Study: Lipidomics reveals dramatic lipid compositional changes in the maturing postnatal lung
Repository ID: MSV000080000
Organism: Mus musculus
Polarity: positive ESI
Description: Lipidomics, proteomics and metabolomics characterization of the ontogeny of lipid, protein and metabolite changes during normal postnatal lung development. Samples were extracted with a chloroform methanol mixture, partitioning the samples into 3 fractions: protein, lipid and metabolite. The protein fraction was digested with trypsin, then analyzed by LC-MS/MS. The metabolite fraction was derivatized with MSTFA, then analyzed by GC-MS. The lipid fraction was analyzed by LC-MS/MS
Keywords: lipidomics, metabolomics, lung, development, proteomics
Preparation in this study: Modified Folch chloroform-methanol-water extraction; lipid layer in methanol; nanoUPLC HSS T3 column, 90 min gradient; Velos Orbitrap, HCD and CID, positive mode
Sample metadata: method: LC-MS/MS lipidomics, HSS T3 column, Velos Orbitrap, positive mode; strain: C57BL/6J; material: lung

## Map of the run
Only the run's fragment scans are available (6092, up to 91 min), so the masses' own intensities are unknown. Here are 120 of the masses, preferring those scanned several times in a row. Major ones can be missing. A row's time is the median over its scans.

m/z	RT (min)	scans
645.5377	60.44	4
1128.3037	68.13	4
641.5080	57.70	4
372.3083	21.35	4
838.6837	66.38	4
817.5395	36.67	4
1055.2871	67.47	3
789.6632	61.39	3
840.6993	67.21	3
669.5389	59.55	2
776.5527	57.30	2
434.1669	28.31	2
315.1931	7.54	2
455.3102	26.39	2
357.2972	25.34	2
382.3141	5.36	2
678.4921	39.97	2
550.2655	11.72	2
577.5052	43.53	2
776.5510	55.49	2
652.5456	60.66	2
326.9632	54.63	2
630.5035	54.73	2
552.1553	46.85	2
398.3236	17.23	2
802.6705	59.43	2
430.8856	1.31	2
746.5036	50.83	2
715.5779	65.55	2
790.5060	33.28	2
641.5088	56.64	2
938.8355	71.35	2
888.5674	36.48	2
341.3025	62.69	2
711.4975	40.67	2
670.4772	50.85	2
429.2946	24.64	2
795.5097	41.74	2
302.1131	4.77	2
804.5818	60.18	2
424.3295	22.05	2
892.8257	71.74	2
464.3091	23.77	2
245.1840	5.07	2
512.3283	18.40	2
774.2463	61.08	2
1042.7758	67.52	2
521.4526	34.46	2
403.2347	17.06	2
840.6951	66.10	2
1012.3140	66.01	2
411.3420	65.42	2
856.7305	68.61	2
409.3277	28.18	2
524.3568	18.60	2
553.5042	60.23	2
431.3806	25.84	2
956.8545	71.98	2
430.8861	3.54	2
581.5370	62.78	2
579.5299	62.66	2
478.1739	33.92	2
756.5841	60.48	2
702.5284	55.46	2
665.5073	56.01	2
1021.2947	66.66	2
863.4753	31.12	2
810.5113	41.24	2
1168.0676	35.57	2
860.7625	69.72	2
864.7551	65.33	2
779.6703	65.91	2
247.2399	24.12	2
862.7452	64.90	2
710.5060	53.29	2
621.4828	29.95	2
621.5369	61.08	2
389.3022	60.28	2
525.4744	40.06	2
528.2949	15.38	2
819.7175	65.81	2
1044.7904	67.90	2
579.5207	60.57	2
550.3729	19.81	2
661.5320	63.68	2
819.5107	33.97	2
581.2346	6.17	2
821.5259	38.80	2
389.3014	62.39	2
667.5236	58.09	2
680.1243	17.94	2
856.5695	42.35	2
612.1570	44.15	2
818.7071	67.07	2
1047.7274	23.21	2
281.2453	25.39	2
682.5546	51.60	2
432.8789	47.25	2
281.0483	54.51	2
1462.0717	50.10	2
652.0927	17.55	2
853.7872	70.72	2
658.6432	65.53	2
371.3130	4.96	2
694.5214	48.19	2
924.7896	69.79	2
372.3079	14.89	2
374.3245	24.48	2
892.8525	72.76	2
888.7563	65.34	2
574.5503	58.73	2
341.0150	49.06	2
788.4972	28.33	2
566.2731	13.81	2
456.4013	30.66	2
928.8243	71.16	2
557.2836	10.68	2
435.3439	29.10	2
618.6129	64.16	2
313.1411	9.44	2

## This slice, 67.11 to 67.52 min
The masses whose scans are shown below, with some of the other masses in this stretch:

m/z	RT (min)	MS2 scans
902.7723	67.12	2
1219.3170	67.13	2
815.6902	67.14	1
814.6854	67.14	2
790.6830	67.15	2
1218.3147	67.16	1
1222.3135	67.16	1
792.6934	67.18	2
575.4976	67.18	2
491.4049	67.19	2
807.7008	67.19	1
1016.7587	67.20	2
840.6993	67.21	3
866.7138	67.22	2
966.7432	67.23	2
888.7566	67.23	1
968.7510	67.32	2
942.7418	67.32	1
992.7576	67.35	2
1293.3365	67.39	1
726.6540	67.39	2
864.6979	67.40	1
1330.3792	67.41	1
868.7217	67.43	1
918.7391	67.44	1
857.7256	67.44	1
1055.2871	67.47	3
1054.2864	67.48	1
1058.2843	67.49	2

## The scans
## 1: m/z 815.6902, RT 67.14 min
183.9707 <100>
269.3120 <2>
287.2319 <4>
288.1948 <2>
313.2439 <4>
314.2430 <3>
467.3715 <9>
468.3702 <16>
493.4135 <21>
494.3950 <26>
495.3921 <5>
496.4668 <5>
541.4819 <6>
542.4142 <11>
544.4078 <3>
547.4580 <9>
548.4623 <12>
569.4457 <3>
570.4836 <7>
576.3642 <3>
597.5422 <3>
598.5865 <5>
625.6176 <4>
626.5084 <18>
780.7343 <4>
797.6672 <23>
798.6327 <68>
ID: Best ion formula, uncertain: C51H92NO6+. The selected precursor is its M+1 isotope peak.

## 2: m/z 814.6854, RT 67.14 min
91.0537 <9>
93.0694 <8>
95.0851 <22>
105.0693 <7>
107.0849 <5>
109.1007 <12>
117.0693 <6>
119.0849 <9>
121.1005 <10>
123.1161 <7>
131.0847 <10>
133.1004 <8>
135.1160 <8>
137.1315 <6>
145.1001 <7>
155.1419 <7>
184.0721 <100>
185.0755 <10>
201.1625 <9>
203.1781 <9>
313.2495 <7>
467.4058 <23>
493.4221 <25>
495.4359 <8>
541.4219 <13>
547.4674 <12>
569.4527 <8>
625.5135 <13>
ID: triacylglycerol; TG 48:5; C51H88O6; [M+NH4]+.
Annotated peaks: 625.5135 C41H69O4+ loss of C10H23NO2 | 569.4527 C37H61O4+ | 547.4674 C35H63O4+ | 541.4219 C35H57O4+ | 495.4359 C31H59O4+ | 493.4221 C31H57O4+ | 467.4058 C29H55O4+ | 313.2495 C22H33O+ | 203.1781 C15H23+ | 201.1625 C15H21+ | 155.1419 C10H19O+ | 145.1001 C11H13+ | 137.1315 C10H17+ | 135.1160 C10H15+ | 133.1004 C10H13+ | 131.0847 C10H11+ | 123.1161 C9H15+ | 121.1005 C9H13+ | 119.0849 C9H11+ | 117.0693 C9H9+ | 109.1007 C8H13+ | 107.0849 C8H11+ | 105.0693 C8H9+ | 95.0851 C7H11+ | 93.0694 C7H9+ | 91.0537 C7H7+

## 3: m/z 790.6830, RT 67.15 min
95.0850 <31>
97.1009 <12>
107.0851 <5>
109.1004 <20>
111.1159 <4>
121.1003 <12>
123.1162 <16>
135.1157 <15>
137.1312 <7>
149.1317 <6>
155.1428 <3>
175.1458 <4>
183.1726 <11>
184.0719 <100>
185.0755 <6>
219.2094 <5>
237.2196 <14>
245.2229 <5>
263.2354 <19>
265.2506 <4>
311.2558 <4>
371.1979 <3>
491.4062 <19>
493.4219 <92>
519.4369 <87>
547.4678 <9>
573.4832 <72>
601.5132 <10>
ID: triacylglycerol; TG 46:3; C49H88O6; [M+NH4]+.
Annotated peaks: 601.5132 C39H69O4+ loss of C10H23NO2 | 573.4832 C37H65O4+ | 547.4678 C35H63O4+ | 519.4369 C33H59O4+ | 493.4219 C31H57O4+ | 491.4062 C31H55O4+ | 265.2506 C18H33O+ | 263.2354 C18H31O+ | 237.2196 C16H29O+ | 219.2094 C16H27+ | 183.1726 C12H23O+ | 149.1317 C11H17+ | 137.1312 C10H17+ | 135.1157 C10H15+ | 123.1162 C9H15+ | 121.1003 C9H13+ | 109.1004 C8H13+ | 107.0851 C8H11+ | 97.1009 C7H13+ | 95.0850 C7H11+

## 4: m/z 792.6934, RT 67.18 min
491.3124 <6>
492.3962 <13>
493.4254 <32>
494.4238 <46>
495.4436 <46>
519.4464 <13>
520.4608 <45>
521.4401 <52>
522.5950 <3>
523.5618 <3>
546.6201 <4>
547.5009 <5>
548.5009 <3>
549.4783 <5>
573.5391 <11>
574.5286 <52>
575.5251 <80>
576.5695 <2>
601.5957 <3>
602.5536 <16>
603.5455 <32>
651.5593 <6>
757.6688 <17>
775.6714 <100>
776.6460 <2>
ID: Best ion formula, uncertain: C49H92NO6+. The selected precursor is its M+2 isotope peak.

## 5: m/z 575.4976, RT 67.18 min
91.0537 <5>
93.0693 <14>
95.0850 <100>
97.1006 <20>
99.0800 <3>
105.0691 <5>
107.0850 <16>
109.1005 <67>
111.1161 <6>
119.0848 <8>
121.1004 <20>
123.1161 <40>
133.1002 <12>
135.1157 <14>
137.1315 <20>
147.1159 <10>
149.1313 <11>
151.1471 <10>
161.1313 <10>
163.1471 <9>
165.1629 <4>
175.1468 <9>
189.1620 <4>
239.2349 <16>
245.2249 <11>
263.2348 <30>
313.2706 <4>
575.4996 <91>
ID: C37H67O4+; most likely C37H68O5 as [M+H-H2O]+. No structure assigned. Likely class: Glycerolipids.
Annotated peaks: 575.4996 C37H67O4+ (precursor) | 263.2348 C18H31O+ | 245.2249 C18H29+ | 239.2349 C16H31O+ | 175.1468 C13H19+ | 163.1471 C12H19+ | 161.1313 C12H17+ | 151.1471 C11H19+ | 149.1313 C11H17+ | 147.1159 C11H15+ | 137.1315 C10H17+ | 135.1157 C10H15+ | 133.1002 C10H13+ | 123.1161 C9H15+ | 121.1004 C9H13+ | 119.0848 C9H11+ | 111.1161 C8H15+ | 109.1005 C8H13+ | 107.0850 C8H11+ | 105.0691 C8H9+ | 97.1006 C7H13+ | 95.0850 C7H11+ | 93.0693 C7H9+ | 91.0537 C7H7+

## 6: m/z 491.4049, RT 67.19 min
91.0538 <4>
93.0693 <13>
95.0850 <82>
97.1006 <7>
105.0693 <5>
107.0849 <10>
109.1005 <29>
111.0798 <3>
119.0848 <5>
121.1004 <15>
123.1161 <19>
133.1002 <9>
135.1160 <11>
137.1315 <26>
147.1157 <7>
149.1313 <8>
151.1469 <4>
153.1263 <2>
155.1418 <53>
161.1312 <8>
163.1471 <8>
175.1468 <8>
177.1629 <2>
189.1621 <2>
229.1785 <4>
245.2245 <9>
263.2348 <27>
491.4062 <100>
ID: The ion is C31H55O4+. Likely class: Glycerolipids.
Annotated peaks: 491.4062 C31H55O4+ (precursor) | 263.2348 C18H31O+ | 245.2245 C18H29+ | 229.1785 C13H25O3+ | 175.1468 C13H19+ | 163.1471 C12H19+ | 161.1312 C12H17+ | 155.1418 C10H19O+ | 151.1469 C11H19+ | 149.1313 C11H17+ | 147.1157 C11H15+ | 137.1315 C10H17+ | 135.1160 C10H15+ | 133.1002 C10H13+ | 123.1161 C9H15+ | 121.1004 C9H13+ | 119.0848 C9H11+ | 109.1005 C8H13+ | 107.0849 C8H11+ | 105.0693 C8H9+ | 97.1006 C7H13+ | 95.0850 C7H11+ | 93.0693 C7H9+ | 91.0538 C7H7+

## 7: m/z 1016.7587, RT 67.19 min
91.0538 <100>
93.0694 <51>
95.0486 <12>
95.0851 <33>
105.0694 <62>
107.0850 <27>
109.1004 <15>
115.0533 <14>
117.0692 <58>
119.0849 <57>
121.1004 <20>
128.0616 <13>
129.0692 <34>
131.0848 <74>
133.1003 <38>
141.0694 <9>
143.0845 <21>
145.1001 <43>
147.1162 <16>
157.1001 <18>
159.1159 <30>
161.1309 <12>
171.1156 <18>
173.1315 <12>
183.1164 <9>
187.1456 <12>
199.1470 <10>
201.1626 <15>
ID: C67H102NO6+; most likely C67H98O6 as [M+NH4]+. No structure assigned.
Annotated peaks: 201.1626 C15H21+ | 199.1470 C15H19+ | 183.1164 C14H15+ | 173.1315 C13H17+ | 171.1156 C13H15+ | 161.1309 C12H17+ | 159.1159 C12H15+ | 157.1001 C12H13+ | 147.1162 C11H15+ | 145.1001 C11H13+ | 143.0845 C11H11+ | 141.0694 C11H9+ | 133.1003 C10H13+ | 131.0848 C10H11+ | 129.0692 C10H9+ | 128.0616 C10H8+• | 121.1004 C9H13+ | 119.0849 C9H11+ | 117.0692 C9H9+ | 115.0533 C9H7+ | 109.1004 C8H13+ | 107.0850 C8H11+ | 105.0694 C8H9+ | 95.0851 C7H11+ | 95.0486 C6H7O+ | 93.0694 C7H9+ | 91.0538 C7H7+

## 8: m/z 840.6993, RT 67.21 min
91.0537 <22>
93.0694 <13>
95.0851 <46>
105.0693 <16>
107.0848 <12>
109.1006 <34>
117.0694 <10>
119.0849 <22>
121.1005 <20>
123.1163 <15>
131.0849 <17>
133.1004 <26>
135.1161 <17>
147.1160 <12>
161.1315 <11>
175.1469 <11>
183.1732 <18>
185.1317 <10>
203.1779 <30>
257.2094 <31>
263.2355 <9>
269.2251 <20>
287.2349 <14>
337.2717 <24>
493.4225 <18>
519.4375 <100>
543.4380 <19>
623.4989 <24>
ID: triacylglycerol; TG 50:6; C53H90O6; [M+NH4]+.
Annotated peaks: 623.4989 C41H67O4+ | 543.4380 C35H59O4+ | 519.4375 C33H59O4+ | 493.4225 C31H57O4+ | 337.2717 C21H37O3+ | 287.2349 C20H31O+ | 269.2251 C20H29+ | 263.2355 C18H31O+ | 257.2094 C15H29O3+ | 203.1779 C15H23+ | 185.1317 C14H17+ | 183.1732 C12H23O+ | 175.1469 C13H19+ | 161.1315 C12H17+ | 147.1160 C11H15+ | 135.1161 C10H15+ | 133.1004 C10H13+ | 131.0849 C10H11+ | 123.1163 C9H15+ | 121.1005 C9H13+ | 119.0849 C9H11+ | 117.0694 C9H9+ | 109.1006 C8H13+ | 107.0848 C8H11+ | 105.0693 C8H9+ | 95.0851 C7H11+ | 93.0694 C7H9+ | 91.0537 C7H7+

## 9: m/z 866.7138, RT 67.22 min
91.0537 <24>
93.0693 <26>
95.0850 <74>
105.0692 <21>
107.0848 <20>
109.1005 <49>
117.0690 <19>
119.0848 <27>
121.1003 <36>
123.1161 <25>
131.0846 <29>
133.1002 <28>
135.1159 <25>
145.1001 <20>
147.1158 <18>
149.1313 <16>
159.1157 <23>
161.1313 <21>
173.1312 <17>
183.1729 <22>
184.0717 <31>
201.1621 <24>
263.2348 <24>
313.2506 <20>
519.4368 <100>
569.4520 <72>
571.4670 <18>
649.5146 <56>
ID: triacylglycerol; TG 52:7; C55H92O6; [M+NH4]+.
Annotated peaks: 649.5146 C43H69O4+ | 571.4670 C37H63O4+ | 569.4520 C37H61O4+ | 519.4368 C33H59O4+ | 313.2506 C22H33O+ | 263.2348 C18H31O+ | 201.1621 C15H21+ | 183.1729 C12H23O+ | 173.1312 C13H17+ | 161.1313 C12H17+ | 159.1157 C12H15+ | 149.1313 C11H17+ | 147.1158 C11H15+ | 145.1001 C11H13+ | 135.1159 C10H15+ | 133.1002 C10H13+ | 131.0846 C10H11+ | 123.1161 C9H15+ | 121.1003 C9H13+ | 119.0848 C9H11+ | 117.0690 C9H9+ | 109.1005 C8H13+ | 107.0848 C8H11+ | 105.0692 C8H9+ | 95.0850 C7H11+ | 93.0693 C7H9+ | 91.0537 C7H7+

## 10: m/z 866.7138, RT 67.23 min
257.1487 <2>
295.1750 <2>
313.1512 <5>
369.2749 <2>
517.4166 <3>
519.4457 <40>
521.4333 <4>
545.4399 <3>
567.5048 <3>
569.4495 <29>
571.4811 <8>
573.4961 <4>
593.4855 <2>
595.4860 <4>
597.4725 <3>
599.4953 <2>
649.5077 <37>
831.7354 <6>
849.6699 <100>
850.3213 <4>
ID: Best ion formula, uncertain: C55H96NO6+.

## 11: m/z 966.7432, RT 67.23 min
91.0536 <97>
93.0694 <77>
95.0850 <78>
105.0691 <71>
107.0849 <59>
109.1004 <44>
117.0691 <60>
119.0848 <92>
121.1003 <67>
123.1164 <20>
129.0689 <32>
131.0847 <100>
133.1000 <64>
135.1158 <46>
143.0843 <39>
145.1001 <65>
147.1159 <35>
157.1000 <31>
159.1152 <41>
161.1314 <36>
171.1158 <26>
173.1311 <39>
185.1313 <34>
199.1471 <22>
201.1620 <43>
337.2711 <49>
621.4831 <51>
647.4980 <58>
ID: triacylglycerol; TG 60:13; C63H96O6; [M+NH4]+.
Annotated peaks: 647.4980 C43H67O4+ | 621.4831 C41H65O4+ | 337.2711 C21H37O3+ | 201.1620 C15H21+ | 199.1471 C15H19+ | 185.1313 C14H17+ | 173.1311 C13H17+ | 171.1158 C13H15+ | 161.1314 C12H17+ | 159.1152 C12H15+ | 157.1000 C12H13+ | 147.1159 C11H15+ | 145.1001 C11H13+ | 143.0843 C11H11+ | 135.1158 C10H15+ | 133.1000 C10H13+ | 131.0847 C10H11+ | 129.0689 C10H9+ | 123.1164 C9H15+ | 121.1003 C9H13+ | 119.0848 C9H11+ | 117.0691 C9H9+ | 109.1004 C8H13+ | 107.0849 C8H11+ | 105.0691 C8H9+ | 95.0850 C7H11+ | 93.0694 C7H9+ | 91.0536 C7H7+

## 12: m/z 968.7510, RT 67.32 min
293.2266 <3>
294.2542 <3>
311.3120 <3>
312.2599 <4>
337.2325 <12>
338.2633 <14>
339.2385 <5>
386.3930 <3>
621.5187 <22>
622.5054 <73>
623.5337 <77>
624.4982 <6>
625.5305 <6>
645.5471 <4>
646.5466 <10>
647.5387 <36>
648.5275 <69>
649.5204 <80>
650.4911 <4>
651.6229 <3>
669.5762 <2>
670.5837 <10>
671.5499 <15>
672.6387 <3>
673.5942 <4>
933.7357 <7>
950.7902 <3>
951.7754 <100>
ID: Best ion formula, uncertain: C63H100NO6+. The selected precursor is its M+2 isotope peak.

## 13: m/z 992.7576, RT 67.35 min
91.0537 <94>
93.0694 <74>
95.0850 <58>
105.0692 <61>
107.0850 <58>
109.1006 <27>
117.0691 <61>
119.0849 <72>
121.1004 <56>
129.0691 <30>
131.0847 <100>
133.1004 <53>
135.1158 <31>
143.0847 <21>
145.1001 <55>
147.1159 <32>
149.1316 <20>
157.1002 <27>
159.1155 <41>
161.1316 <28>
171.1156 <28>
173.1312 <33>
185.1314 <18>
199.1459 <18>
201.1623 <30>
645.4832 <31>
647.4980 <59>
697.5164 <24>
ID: Level 3: TG 62:14 | C65H98O6 | [M+NH4]+. Sum composition; the individual chains are not resolved.
Annotated peaks: 697.5164 C47H69O4+ | 647.4980 C43H67O4+ | 645.4832 C43H65O4+ | 201.1623 C15H21+ | 185.1314 C14H17+ | 173.1312 C13H17+ | 171.1156 C13H15+ | 161.1316 C12H17+ | 159.1155 C12H15+ | 157.1002 C12H13+ | 149.1316 C11H17+ | 147.1159 C11H15+ | 145.1001 C11H13+ | 143.0847 C11H11+ | 135.1158 C10H15+ | 133.1004 C10H13+ | 131.0847 C10H11+ | 129.0691 C10H9+ | 121.1004 C9H13+ | 119.0849 C9H11+ | 117.0691 C9H9+ | 109.1006 C8H13+ | 107.0850 C8H11+ | 105.0692 C8H9+ | 95.0850 C7H11+ | 93.0694 C7H9+ | 91.0537 C7H7+

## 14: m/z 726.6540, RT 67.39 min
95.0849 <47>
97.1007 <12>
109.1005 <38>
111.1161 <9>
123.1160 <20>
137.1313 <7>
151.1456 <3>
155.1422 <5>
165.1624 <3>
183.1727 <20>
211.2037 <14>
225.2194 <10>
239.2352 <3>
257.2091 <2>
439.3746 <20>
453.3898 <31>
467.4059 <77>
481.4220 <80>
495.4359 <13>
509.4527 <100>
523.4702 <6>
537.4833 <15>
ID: Lipid: TG 41:0 (C44H84O6, [M+NH4]+).
Annotated peaks: 537.4833 C34H65O4+ loss of C10H23NO2 | 523.4702 C33H63O4+ | 509.4527 C32H61O4+ | 495.4359 C31H59O4+ | 481.4220 C30H57O4+ | 467.4059 C29H55O4+ | 453.3898 C28H53O4+ | 439.3746 C27H51O4+ | 225.2194 C15H29O+ | 211.2037 C14H27O+ | 183.1727 C12H23O+ | 155.1422 C10H19O+ | 137.1313 C10H17+ | 123.1160 C9H15+ | 111.1161 C8H15+ | 109.1005 C8H13+ | 97.1007 C7H13+ | 95.0849 C7H11+

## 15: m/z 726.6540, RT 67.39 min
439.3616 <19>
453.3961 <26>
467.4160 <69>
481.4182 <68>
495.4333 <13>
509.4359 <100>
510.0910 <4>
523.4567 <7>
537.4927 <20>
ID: The ion is C44H88NO6+. Some main peaks are unassigned, so the spectrum may be mixed.

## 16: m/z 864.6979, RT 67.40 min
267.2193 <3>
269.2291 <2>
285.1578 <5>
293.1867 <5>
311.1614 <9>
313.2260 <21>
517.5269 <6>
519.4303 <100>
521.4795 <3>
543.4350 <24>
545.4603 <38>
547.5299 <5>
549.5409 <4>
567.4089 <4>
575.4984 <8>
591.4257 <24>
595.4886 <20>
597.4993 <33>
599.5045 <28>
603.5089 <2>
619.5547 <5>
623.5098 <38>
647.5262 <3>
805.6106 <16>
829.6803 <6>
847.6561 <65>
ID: Best ion formula, uncertain: C55H94NO6+.

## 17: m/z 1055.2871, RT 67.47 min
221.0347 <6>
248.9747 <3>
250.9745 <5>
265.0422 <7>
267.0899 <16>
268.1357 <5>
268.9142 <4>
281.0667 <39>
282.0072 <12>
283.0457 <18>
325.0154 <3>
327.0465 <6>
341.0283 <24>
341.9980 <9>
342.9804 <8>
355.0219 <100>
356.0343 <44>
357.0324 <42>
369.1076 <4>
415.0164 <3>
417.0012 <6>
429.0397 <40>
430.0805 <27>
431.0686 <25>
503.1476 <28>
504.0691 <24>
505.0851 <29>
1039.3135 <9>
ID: Likely siloxane background ion. A better scan would help confirm this.

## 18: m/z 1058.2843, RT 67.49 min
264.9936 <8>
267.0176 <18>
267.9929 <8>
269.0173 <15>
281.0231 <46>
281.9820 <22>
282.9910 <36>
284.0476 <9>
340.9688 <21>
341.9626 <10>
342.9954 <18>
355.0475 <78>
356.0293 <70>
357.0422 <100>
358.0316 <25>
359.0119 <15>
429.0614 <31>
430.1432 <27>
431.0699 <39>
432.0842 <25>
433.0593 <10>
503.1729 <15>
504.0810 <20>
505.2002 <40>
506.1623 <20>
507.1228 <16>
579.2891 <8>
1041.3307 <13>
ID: Likely siloxane background ion. A better scan would help confirm this.

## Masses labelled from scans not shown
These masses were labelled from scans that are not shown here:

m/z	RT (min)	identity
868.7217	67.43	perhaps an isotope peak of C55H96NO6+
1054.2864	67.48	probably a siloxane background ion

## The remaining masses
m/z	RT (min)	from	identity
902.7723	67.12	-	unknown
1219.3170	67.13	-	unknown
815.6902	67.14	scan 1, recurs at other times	perhaps an isotope peak of C51H92NO6+ (perhaps background, or a peak's tail)
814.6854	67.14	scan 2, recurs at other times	TG 48:5, C51H88O6 [M+NH4]+ (perhaps background, or a peak's tail)
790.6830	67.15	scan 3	TG 46:3, C49H88O6 [M+NH4]+
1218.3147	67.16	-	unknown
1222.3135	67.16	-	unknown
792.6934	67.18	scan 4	perhaps an isotope peak of C49H92NO6+
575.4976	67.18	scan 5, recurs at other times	probably C37H68O5 [M+H-H2O]+ (perhaps background, or a peak's tail)
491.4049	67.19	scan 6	C31H55O4+
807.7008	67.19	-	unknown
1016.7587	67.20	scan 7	probably C67H98O6 [M+NH4]+
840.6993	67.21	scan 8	TG 50:6, C53H90O6 [M+NH4]+
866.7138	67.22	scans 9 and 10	TG 52:7, C55H92O6 [M+NH4]+
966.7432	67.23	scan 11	TG 60:13, C63H96O6 [M+NH4]+
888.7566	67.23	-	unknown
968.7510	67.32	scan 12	perhaps an isotope peak of C63H100NO6+
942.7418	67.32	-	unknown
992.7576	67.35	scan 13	TG 62:14, C65H98O6 [M+NH4]+
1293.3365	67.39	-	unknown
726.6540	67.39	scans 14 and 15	TG 41:0, C44H84O6 [M+NH4]+
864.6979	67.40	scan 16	tentatively C55H94NO6+
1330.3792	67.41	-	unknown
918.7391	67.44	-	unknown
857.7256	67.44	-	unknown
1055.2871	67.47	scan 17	probably a siloxane background ion
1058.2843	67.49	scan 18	probably a siloxane background ion